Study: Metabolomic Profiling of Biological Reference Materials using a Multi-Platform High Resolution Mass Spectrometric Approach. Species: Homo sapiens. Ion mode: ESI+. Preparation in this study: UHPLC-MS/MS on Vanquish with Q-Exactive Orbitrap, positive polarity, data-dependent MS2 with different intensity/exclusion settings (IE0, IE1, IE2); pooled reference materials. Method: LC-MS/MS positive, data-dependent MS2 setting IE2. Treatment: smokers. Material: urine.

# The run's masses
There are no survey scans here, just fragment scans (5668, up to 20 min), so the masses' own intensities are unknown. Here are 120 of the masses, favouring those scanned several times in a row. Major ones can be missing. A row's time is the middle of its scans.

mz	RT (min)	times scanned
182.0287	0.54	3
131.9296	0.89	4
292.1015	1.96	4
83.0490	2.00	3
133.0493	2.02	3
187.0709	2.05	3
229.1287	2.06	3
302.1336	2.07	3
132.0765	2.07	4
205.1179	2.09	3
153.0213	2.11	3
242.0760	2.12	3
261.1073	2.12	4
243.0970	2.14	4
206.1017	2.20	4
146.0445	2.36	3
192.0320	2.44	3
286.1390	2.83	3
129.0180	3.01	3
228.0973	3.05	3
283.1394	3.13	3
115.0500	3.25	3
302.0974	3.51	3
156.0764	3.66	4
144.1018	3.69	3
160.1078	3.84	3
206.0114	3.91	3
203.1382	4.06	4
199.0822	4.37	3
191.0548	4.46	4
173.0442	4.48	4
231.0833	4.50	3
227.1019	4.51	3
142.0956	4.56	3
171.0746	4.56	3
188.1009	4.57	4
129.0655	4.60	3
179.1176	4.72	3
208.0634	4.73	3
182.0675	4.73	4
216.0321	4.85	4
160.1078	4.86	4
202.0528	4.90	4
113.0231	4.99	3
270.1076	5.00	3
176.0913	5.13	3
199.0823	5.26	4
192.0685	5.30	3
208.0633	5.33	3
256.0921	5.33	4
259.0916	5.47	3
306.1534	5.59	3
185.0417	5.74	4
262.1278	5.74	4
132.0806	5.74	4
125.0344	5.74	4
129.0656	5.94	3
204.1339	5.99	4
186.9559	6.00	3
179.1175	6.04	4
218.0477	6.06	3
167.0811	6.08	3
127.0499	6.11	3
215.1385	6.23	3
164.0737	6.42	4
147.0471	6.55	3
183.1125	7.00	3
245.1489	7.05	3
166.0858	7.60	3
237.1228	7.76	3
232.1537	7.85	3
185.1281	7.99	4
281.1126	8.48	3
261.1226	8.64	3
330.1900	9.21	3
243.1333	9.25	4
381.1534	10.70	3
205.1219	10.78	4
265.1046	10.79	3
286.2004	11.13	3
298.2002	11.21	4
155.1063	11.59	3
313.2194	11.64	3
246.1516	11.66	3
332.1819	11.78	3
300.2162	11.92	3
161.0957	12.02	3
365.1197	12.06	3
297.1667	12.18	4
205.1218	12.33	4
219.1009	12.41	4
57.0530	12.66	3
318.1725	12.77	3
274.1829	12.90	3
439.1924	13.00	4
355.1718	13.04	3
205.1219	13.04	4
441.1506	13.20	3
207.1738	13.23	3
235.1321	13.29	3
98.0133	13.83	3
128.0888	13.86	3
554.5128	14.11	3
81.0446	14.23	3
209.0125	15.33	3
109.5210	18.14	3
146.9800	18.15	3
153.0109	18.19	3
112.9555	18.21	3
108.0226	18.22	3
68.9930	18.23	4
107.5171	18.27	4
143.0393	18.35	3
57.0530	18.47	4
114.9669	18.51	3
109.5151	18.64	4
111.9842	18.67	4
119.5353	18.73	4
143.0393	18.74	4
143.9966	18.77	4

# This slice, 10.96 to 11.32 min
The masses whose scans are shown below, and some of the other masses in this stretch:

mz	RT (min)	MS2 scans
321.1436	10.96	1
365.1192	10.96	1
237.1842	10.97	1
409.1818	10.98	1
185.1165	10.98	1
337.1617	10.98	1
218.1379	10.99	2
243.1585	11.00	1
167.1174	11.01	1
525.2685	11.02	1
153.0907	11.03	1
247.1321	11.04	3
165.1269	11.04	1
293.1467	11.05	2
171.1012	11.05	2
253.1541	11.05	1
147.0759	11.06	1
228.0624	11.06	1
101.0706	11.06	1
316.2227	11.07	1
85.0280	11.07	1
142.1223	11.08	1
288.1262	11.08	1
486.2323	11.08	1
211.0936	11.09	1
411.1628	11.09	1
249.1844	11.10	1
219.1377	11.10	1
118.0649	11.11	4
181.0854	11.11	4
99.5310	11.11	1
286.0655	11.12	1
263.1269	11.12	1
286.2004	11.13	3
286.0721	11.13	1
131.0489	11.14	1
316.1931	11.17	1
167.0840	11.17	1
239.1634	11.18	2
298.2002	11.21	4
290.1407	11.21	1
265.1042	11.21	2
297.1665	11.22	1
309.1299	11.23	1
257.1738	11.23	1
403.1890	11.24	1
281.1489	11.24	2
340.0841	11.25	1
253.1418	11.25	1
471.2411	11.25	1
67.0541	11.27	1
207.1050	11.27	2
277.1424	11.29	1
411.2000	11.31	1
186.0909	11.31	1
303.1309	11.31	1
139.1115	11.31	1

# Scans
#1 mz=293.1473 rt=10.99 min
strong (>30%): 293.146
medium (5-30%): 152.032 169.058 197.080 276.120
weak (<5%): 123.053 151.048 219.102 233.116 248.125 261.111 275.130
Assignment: A weak lead: FA 8:1 amide of glutamine, C13H22N2O4, [M+Na]+.
Peak assignments: 293.146: precursor | 276.120: C13H19NNaO4+ | 248.125: C12H19NNaO3+ | 219.102: C13H15O3+ | 197.080: C10H13O4+ | 169.058: C5H10N2NaO3+ | 152.032: C5H7NNaO3+ | 151.048: C5H8N2NaO2+ | 123.053: C4H8N2NaO+

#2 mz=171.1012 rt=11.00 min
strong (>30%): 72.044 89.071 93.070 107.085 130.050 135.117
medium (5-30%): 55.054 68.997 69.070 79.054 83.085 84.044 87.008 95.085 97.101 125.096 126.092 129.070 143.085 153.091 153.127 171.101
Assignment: Ion formula C9H15O3+; adduct and structure open.

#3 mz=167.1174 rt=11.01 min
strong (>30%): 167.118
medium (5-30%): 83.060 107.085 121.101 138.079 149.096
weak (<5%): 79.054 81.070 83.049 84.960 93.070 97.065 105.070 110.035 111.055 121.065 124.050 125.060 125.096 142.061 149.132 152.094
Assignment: Ion C9H15N2O+, likely [M+H]+ of C9H14N2O; structure open.
Peak assignments: 167.118: precursor | 152.094: C8H12N2O+• | 138.079: C7H10N2O+• | 125.096: C8H13O+ | 121.065: C8H9O+ | 111.055: C5H7N2O+ | 107.085: C8H11+ | 105.070: C8H9+ | 97.065: C6H9O+ | 93.070: C7H9+ | 83.060: C4H7N2+ | 83.049: C5H7O+ | 81.070: C6H9+ | 79.054: C6H7+
Possible structures for C9H14N2O [M+H]+ (probability): CCC(C)c1nccnc1OC (0.30) | not listed (0.70)

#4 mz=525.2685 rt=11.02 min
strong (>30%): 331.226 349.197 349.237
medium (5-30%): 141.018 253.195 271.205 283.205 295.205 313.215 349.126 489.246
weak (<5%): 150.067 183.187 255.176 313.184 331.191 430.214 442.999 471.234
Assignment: Ion C27H41O10+, likely [M+H]+ of C27H40O10; structure open. Likely class: Steroids and steroid derivatives.
Peak assignments: 489.246: C27H37O8+ | 349.237: C21H33O4+ | 331.226: C21H31O3+ | 313.215: C21H29O2+ | 295.205: C21H27O+ | 283.205: C20H27O+ | 271.205: C19H27O+ | 253.195: C19H25+ | 141.018: C6H5O4+
Possible structures for C27H42O11 [M+H-H2O]+ (probability): Cortolone-3-glucuronide, CC12CC(OC3OC(C(=O)O)C(O)C(O)C3O)CCC1CCC1C2C(=O)CC2(C)C1CCC2(O)C(O)CO (0.10) | not listed (0.90)

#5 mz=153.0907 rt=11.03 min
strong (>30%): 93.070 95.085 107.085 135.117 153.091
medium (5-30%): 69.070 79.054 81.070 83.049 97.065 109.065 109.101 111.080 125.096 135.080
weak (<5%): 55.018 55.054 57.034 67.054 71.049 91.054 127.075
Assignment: Ion formula C9H13O2+; adduct and structure open.
Peak assignments: 153.091: precursor | 135.080: C9H11O+ | 125.096: C8H13O+ | 111.080: C7H11O+ | 109.101: C8H13+ | 109.065: C7H9O+ | 107.085: C8H11+ | 97.065: C6H9O+ | 95.085: C7H11+ | 93.070: C7H9+ | 91.054: C7H7+ | 83.049: C5H7O+ | 81.070: C6H9+ | 79.054: C6H7+ | 69.070: C5H9+ | 67.054: C5H7+

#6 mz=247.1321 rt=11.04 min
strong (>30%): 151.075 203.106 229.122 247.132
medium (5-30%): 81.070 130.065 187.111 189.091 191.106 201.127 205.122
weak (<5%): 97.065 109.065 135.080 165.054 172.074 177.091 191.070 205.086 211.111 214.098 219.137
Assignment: Ion formula C15H19O3+; adduct and structure open. Likely class: Benzopyrans.
Peak assignments: 247.132: precursor | 229.122: C15H17O2+ | 219.137: C14H19O2+ | 205.122: C13H17O2+ | 203.106: C13H15O2+ | 201.127: C14H17O+ | 191.106: C12H15O2+ | 189.091: C12H13O2+ | 187.111: C13H15O+ | 165.054: C9H9O3+ | 151.075: C9H11O2+ | 109.065: C7H9O+ | 81.070: C6H9+

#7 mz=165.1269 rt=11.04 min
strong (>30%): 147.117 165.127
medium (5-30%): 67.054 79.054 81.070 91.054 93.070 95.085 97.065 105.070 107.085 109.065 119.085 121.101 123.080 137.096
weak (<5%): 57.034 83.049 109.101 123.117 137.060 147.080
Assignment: Ion formula C11H17O+; adduct and structure open. Likely class: Organooxygen compounds.
Peak assignments: 165.127: precursor | 147.117: C11H15+ | 137.096: C9H13O+ | 123.117: C9H15+ | 123.080: C8H11O+ | 121.101: C9H13+ | 119.085: C9H11+ | 109.101: C8H13+ | 109.065: C7H9O+ | 107.085: C8H11+ | 105.070: C8H9+ | 97.065: C6H9O+ | 95.085: C7H11+ | 93.070: C7H9+ | 91.054: C7H7+ | 83.049: C5H7O+ | 81.070: C6H9+ | 79.054: C6H7+ | 67.054: C5H7+ | 57.034: C3H5O+

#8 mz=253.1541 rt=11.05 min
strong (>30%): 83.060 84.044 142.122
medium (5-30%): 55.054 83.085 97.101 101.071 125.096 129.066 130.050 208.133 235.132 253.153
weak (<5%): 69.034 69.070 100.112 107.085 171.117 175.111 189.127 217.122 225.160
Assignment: Ion formula probably C13H21N2O3+.
Peak assignments: 253.153: precursor | 225.160: C12H21N2O2+ | 208.133: C12H18NO2+ | 142.122: C8H16NO+ | 130.050: C5H8NO3+ | 129.066: C5H9N2O2+ | 125.096: C8H13O+ | 101.071: C4H9N2O+ | 97.101: C7H13+ | 84.044: C4H6NO+ | 83.085: C6H11+ | 83.060: C4H7N2+ | 55.054: C4H7+

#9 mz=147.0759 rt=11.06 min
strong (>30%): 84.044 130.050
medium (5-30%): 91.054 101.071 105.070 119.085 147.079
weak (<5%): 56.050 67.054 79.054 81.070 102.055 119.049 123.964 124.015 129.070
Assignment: Glutamine, C5H10N2O3, [M+H]+, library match (level 2). SMILES N=C(O)CCC(N)C(=O)O. (Carboxylic acids and derivatives).
Peak assignments: 130.050: C5H8NO3+ | 102.055: C4H8NO2+ | 101.071: C4H9N2O+ | 84.044: C4H6NO+ | 56.050: C3H6N+

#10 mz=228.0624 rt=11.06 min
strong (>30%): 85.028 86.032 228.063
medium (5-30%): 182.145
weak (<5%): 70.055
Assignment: [M+Na]+ of C11H11NO3; best candidate, uncertain: N-Cinnamoylglycine, O=C(O)CNC(=O)C=Cc1ccccc1. This ion alone may not settle the call.
Peak assignments: 228.063: precursor | 85.028: C4H5O2+

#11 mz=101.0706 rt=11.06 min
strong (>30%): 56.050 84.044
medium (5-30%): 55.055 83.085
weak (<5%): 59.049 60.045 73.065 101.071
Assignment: Ion formula C4H9N2O+; adduct and structure open.
Peak assignments: 101.071: precursor | 84.044: C4H6NO+ | 59.049: C3H7O+ | 56.050: C3H6N+

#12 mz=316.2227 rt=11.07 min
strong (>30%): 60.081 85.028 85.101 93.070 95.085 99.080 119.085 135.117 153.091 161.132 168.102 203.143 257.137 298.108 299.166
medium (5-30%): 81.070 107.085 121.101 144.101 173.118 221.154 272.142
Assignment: Ion formula probably C15H30N3O4+. The call may need more than this one scan.
Peak assignments: 221.154: C14H21O2+ | 203.143: C14H19O+ | 173.118: C9H17O3+ | 168.102: C9H14NO2+ | 161.132: C12H17+ | 153.091: C9H13O2+ | 144.101: C7H14NO2+ | 135.117: C10H15+ | 121.101: C9H13+ | 119.085: C9H11+ | 107.085: C8H11+ | 99.080: C6H11O+ | 95.085: C7H11+ | 93.070: C7H9+ | 85.101: C6H13+ | 85.028: C4H5O2+ | 81.070: C6H9+ | 60.081: C3H10N+

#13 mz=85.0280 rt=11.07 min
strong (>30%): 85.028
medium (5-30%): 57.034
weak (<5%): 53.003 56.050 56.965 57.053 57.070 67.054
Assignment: Ion C4H5O2+, likely [M+H]+ of C4H4O2; structure open.
Peak assignments: 85.028: precursor | 57.034: C3H5O+

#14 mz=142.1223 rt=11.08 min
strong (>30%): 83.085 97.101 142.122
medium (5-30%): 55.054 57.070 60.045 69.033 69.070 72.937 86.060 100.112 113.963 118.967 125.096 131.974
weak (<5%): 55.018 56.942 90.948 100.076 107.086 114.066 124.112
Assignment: Ion formula C8H16NO+; adduct and structure open.
Peak assignments: 142.122: precursor | 125.096: C8H13O+ | 124.112: C8H14N+ | 107.086: C8H11+ | 100.112: C6H14N+ | 100.076: C5H10NO+ | 97.101: C7H13+ | 86.060: C4H8NO+ | 83.085: C6H11+ | 69.070: C5H9+ | 69.033: C4H5O+ | 60.045: C2H6NO+ | 57.070: C4H9+ | 55.054: C4H7+ | 55.018: C3H3O+

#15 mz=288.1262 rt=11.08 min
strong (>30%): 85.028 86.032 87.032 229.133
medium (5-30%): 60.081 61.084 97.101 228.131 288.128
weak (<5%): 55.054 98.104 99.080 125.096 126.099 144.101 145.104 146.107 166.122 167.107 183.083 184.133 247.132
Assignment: By mass alone: 97.101 C7H13+, 85.028 C4H5O2+, 60.081 C3H10N+.

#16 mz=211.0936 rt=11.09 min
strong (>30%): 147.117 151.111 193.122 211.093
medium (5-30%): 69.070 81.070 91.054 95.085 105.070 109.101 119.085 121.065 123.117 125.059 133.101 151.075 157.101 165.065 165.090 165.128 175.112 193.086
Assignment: By mass alone: 109.101 C8H13+, 95.085 C7H11+, 81.070 C6H9+, 69.070 C5H9+.

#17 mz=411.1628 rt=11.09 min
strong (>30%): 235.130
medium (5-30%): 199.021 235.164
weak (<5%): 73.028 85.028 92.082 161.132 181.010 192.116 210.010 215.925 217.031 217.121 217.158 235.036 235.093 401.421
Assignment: Ion C18H28NaO9+, likely [M+Na]+ of C18H28O9; structure open.
Peak assignments: 235.130: C12H20NaO3+ | 217.121: C14H17O2+ | 199.021: C6H8NaO6+

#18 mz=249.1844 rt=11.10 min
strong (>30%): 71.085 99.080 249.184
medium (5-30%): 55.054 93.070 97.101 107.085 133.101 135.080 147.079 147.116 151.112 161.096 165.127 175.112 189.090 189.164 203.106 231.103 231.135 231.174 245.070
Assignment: Ion formula C16H25O2+; adduct and structure open.
Peak assignments: 249.184: precursor | 231.174: C16H23O+ | 189.164: C14H21+ | 175.112: C12H15O+ | 165.127: C11H17O+ | 161.096: C11H13O+ | 151.112: C10H15O+ | 147.116: C11H15+ | 135.080: C9H11O+ | 133.101: C10H13+ | 107.085: C8H11+ | 99.080: C6H11O+ | 97.101: C7H13+ | 93.070: C7H9+ | 71.085: C5H11+ | 55.054: C4H7+

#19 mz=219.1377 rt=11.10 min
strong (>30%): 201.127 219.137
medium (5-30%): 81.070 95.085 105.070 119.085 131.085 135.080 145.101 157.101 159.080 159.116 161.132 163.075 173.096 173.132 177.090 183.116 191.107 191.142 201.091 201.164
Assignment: Ion formula C14H19O2+; adduct and structure open.
Peak assignments: 219.137: precursor | 201.127: C14H17O+ | 191.142: C13H19O+ | 191.107: C12H15O2+ | 183.116: C14H15+ | 177.090: C11H13O2+ | 173.132: C13H17+ | 173.096: C12H13O+ | 163.075: C10H11O2+ | 161.132: C12H17+ | 159.116: C12H15+ | 159.080: C11H11O+ | 157.101: C12H13+ | 145.101: C11H13+ | 135.080: C9H11O+ | 131.085: C10H11+ | 119.085: C9H11+ | 105.070: C8H9+ | 95.085: C7H11+ | 81.070: C6H9+

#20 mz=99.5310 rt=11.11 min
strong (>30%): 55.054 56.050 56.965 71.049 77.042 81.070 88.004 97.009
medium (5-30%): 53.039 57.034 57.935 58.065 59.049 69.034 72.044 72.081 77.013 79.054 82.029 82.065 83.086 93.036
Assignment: Unknown.

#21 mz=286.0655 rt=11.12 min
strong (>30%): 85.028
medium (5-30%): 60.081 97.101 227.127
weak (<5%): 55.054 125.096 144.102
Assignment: By mass alone: 85.028 C4H5O2+, 60.081 C3H10N+.

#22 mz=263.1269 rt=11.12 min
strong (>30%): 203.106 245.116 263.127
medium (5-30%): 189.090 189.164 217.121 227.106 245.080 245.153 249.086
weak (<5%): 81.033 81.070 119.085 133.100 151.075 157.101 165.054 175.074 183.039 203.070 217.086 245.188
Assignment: Ion formula C15H19O4+; adduct and structure open.
Peak assignments: 263.127: precursor | 245.116: C15H17O3+ | 227.106: C15H15O2+ | 217.121: C14H17O2+ | 203.106: C13H15O2+ | 189.090: C12H13O2+ | 151.075: C9H11O2+ | 133.100: C10H13+ | 81.070: C6H9+ | 81.033: C5H5O+

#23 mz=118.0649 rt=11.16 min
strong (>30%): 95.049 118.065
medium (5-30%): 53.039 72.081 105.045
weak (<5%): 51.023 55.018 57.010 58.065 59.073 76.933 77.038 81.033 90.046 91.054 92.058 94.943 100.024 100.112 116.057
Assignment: Ion formula C8H8N+; adduct and structure open.

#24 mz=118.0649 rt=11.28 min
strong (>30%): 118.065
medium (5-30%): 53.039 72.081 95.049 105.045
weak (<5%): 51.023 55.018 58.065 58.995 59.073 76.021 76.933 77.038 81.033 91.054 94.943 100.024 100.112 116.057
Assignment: Ion formula C8H8N+; adduct and structure open.

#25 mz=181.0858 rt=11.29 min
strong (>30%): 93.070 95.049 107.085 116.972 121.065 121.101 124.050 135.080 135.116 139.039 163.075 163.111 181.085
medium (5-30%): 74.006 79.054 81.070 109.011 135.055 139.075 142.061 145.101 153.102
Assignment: Losses from the precursor: H2O to 163.075, C3H6 to 139.039, CH2O2 to 135.080, C2H4O2 to 121.065. By mass alone: 142.061 C5H8N3O2+, 139.075 C8H11O2+, 139.039 C7H7O3+, 135.080 C9H11O+, 124.050 C5H6N3O+, 121.101 C9H13+, 121.065 C8H9O+, 107.085 C8H11+, 95.049 C6H7O+, 93.070 C7H9+, 81.070 C6H9+, 79.054 C6H7+.

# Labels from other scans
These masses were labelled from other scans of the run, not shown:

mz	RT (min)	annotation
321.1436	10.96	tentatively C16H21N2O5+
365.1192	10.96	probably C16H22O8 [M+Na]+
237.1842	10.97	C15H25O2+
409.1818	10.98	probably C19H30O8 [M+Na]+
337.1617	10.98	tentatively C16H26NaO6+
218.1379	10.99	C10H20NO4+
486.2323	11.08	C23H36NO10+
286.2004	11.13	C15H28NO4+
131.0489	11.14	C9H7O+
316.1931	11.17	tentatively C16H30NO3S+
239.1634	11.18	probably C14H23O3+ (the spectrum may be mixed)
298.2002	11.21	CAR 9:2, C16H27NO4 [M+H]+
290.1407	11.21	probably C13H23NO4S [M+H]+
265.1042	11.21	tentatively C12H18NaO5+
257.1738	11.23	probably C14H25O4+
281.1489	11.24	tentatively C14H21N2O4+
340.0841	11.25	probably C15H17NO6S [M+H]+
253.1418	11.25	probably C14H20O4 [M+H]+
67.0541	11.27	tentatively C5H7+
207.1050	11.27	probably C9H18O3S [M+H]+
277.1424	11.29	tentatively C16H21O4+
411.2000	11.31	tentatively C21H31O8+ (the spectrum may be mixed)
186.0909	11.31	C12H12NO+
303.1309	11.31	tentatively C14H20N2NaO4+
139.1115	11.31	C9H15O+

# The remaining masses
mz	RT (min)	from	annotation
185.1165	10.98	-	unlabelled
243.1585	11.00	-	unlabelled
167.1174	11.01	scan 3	probably C9H14N2O [M+H]+
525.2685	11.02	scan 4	probably C27H40O10 [M+H]+
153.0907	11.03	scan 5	C9H13O2+
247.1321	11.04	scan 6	C15H19O3+
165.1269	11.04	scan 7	C11H17O+
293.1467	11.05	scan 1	tentatively FA 8:1 amide of glutamine, C13H22N2O4 [M+Na]+
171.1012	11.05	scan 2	probably C9H15O3+
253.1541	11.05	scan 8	tentatively C13H21N2O3+
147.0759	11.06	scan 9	putatively Glutamine, C5H10N2O3 [M+H]+
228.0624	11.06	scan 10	tentatively N-Cinnamoylglycine, C11H11NO3 [M+Na]+
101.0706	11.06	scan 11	C4H9N2O+
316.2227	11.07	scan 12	tentatively C15H30N3O4+
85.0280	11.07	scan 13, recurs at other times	probably C4H4O2 [M+H]+ (perhaps background, or a peak's tail)
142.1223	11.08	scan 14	C8H16NO+
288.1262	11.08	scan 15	unlabelled
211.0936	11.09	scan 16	unlabelled
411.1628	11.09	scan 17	probably C18H28O9 [M+Na]+
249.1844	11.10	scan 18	C16H25O2+
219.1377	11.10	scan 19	C14H19O2+
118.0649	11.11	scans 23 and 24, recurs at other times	probably C8H8N+ (perhaps background, or a peak's tail)
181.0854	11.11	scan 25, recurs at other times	unlabelled (perhaps background, or a peak's tail)
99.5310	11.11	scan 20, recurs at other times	unlabelled (perhaps background, or a peak's tail)
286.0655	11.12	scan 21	unlabelled
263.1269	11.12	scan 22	C15H19O4+
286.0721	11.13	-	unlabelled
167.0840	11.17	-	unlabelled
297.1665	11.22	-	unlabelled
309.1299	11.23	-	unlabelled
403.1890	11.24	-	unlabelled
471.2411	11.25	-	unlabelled